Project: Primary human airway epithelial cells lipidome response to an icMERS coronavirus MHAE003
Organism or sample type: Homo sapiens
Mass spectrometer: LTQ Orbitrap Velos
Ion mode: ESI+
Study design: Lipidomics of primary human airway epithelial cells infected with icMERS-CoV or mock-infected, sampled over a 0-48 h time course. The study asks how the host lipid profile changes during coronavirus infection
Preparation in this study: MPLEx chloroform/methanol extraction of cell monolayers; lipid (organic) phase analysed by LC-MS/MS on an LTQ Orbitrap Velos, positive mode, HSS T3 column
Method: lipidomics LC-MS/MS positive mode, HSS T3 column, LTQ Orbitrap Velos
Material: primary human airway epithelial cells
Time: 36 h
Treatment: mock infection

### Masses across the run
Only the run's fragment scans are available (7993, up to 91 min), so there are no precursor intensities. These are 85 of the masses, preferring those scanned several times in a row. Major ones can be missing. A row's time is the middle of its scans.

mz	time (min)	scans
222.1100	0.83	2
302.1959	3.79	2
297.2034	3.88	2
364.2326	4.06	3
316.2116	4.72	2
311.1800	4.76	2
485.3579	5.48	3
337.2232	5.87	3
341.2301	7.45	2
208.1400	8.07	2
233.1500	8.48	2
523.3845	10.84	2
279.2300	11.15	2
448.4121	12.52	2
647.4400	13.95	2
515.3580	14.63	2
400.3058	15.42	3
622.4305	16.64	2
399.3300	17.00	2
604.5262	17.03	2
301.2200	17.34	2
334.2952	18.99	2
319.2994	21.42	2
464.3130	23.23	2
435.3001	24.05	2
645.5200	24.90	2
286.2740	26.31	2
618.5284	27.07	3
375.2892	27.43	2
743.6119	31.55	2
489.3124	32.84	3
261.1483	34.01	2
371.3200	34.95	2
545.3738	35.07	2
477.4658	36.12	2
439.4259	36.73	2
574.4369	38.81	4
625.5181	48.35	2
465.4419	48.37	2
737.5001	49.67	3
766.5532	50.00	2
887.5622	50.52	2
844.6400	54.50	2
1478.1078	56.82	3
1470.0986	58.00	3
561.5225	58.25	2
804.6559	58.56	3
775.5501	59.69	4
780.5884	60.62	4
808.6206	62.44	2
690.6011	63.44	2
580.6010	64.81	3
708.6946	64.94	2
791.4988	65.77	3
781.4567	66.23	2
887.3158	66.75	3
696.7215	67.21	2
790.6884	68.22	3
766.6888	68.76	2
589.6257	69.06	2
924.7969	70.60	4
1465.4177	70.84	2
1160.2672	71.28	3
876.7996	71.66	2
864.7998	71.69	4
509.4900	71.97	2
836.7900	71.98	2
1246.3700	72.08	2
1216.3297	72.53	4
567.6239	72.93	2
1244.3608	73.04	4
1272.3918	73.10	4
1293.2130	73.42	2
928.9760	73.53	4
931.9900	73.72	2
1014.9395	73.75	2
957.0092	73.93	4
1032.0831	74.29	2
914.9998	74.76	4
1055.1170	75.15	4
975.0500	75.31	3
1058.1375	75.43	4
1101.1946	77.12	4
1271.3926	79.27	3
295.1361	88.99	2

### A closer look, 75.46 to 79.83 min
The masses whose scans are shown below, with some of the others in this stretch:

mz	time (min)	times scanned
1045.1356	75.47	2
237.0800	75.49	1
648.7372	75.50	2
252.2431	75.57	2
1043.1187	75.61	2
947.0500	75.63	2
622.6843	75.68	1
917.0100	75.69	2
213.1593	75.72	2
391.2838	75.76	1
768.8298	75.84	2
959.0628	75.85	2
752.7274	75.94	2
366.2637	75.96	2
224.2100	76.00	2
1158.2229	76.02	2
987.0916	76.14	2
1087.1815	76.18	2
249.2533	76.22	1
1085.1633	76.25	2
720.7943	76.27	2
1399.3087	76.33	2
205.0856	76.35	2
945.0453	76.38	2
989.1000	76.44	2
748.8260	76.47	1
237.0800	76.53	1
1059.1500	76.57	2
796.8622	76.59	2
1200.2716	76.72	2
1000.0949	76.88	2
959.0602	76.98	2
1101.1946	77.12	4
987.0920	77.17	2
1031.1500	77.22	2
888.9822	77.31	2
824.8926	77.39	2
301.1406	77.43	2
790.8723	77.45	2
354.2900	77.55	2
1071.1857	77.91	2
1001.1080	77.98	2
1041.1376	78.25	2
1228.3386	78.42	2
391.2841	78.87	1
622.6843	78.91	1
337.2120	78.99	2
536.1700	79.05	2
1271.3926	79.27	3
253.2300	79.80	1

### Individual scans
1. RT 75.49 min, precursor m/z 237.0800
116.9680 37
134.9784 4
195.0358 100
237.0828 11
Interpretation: Reads as inorganic or metal-containing ion. (p = 0.93)

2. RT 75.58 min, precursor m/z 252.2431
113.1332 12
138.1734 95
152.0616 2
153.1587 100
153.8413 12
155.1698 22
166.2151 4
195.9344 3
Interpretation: Composition C15H30N3+; not identified further. This scan alone may not settle the call. Some main peaks are unassigned, so the spectrum may be mixed.

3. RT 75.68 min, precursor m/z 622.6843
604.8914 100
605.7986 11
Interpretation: Tentative composition C42H88NO+.

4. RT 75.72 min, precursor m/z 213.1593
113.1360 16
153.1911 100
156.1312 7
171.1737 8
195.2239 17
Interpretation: Tentative composition C11H21N2O2+. This scan alone may not settle the call. Some main peaks are unassigned, so the spectrum may be mixed.

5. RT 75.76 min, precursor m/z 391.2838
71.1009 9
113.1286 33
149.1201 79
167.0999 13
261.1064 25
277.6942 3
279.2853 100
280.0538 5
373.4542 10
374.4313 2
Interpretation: Tentative composition C24H39O4+. This scan alone may not settle the call. Some main peaks are unassigned, so the spectrum may be mixed.

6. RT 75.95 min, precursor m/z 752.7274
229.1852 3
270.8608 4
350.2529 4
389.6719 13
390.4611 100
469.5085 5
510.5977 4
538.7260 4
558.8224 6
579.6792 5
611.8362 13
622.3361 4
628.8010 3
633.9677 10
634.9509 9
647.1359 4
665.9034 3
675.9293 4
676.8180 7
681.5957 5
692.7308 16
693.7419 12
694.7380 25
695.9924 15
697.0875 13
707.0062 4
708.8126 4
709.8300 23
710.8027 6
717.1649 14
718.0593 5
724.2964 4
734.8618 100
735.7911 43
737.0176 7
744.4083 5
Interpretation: Tentative composition C51H94NO2+.

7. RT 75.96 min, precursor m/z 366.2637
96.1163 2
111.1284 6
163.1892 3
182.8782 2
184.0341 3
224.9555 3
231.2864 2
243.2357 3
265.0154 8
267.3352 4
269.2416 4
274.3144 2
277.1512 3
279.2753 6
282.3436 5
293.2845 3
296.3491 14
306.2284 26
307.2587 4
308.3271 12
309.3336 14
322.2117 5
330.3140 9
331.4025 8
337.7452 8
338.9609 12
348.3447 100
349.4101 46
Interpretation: Tentative composition C21H36NO4+. This scan alone may not settle the call. Some main peaks are unassigned, so the spectrum may be mixed.

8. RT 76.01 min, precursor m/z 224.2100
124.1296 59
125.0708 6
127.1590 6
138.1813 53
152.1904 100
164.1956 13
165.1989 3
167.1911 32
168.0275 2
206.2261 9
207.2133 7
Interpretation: Composition C13H26N3+; not identified further. This scan alone may not settle the call. Some main peaks are unassigned, so the spectrum may be mixed.

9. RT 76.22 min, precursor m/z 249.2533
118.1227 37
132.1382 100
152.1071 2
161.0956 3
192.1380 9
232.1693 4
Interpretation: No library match. No confident formula. By mass alone: 132.1382 C7H18NO+, 118.1227 C6H16NO+.

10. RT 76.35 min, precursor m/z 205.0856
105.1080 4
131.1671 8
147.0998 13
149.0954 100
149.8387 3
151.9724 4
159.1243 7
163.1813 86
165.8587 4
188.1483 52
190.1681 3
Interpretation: Tentative composition C12H13O3+. Some main peaks are unassigned, so the spectrum may be mixed.

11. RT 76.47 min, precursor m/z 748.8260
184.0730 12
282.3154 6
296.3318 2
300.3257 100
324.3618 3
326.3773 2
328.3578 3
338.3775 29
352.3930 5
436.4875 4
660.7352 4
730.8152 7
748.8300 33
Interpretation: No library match. Candidate ion formulas, none certain: C51H106NO+ 0.81. If C51H106NO+: assigned ions: 730.8152 C51H104N+, 352.3930 C24H50N+, 338.3775 C23H48N+, 300.3257 C19H42NO+, 282.3154 C19H40N+.

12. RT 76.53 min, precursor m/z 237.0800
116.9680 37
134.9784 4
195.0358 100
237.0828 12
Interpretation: Reads as inorganic or metal-containing ion. (p = 0.93)

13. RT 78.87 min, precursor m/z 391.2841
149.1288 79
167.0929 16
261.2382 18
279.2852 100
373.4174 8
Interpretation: Tentative composition C24H39O4+. This scan alone may not settle the call. Some main peaks are unassigned, so the spectrum may be mixed.

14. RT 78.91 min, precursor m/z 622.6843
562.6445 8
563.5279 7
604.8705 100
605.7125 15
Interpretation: Tentative composition C42H88NO+. This scan alone may not settle the call.

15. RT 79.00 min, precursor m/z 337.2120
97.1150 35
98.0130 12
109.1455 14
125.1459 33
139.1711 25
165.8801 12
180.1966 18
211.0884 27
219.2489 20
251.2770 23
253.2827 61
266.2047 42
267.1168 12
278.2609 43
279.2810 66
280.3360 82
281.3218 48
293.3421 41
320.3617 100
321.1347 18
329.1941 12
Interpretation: Tentative composition C18H29N2O4+. Some main peaks are unassigned, so the spectrum may be mixed.

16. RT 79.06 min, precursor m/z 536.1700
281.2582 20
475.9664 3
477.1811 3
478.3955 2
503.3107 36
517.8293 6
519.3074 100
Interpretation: Reads as siloxane background ion. This scan alone may not settle the call. (p = 0.93)

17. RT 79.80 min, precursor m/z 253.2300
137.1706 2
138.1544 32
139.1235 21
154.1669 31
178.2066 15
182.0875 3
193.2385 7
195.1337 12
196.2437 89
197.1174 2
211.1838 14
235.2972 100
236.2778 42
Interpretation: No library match. No confident formula. Losses from the precursor: C3H6 to 211.1838. By mass alone: 139.1235 C8H15N2+.

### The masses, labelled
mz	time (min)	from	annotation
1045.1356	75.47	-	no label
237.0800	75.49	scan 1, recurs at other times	probably an inorganic or metal-containing ion (perhaps background, or a peak's tail)
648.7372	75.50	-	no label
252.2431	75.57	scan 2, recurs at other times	probably C15H30N3+ (the spectrum may be mixed) (perhaps background, or a peak's tail)
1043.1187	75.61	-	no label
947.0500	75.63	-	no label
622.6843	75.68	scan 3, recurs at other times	tentatively C42H88NO+ (perhaps background, or a peak's tail)
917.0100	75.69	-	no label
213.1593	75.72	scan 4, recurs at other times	tentatively C11H21N2O2+ (the spectrum may be mixed) (perhaps background, or a peak's tail)
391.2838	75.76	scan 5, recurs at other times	tentatively C24H39O4+ (the spectrum may be mixed) (perhaps background, or a peak's tail)
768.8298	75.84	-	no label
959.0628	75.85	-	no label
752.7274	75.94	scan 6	tentatively C51H94NO2+
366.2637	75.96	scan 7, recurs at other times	tentatively C21H36NO4+ (the spectrum may be mixed) (perhaps background, or a peak's tail)
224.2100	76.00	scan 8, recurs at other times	probably C13H26N3+ (the spectrum may be mixed) (perhaps background, or a peak's tail)
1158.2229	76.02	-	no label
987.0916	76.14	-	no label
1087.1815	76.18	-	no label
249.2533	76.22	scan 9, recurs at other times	no label (perhaps background, or a peak's tail)
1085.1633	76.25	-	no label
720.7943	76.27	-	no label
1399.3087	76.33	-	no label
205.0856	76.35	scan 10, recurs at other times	tentatively C12H13O3+ (the spectrum may be mixed) (perhaps background, or a peak's tail)
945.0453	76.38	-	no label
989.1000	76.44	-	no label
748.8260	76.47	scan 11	no label
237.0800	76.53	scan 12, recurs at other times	probably an inorganic or metal-containing ion (perhaps background, or a peak's tail)
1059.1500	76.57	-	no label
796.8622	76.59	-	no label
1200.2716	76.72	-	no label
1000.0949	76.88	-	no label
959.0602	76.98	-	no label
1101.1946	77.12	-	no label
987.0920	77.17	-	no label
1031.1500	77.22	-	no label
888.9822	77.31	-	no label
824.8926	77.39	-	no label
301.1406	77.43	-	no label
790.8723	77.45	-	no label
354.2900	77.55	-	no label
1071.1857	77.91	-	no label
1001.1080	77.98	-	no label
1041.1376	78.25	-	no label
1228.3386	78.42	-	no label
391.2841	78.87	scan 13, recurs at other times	tentatively C24H39O4+ (the spectrum may be mixed) (perhaps background, or a peak's tail)
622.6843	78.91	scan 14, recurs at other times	tentatively C42H88NO+ (perhaps background, or a peak's tail)
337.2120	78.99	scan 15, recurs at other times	tentatively C18H29N2O4+ (the spectrum may be mixed) (perhaps background, or a peak's tail)
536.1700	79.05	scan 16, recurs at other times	probably a siloxane background ion (perhaps background, or a peak's tail)
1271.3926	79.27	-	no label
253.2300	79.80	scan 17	no label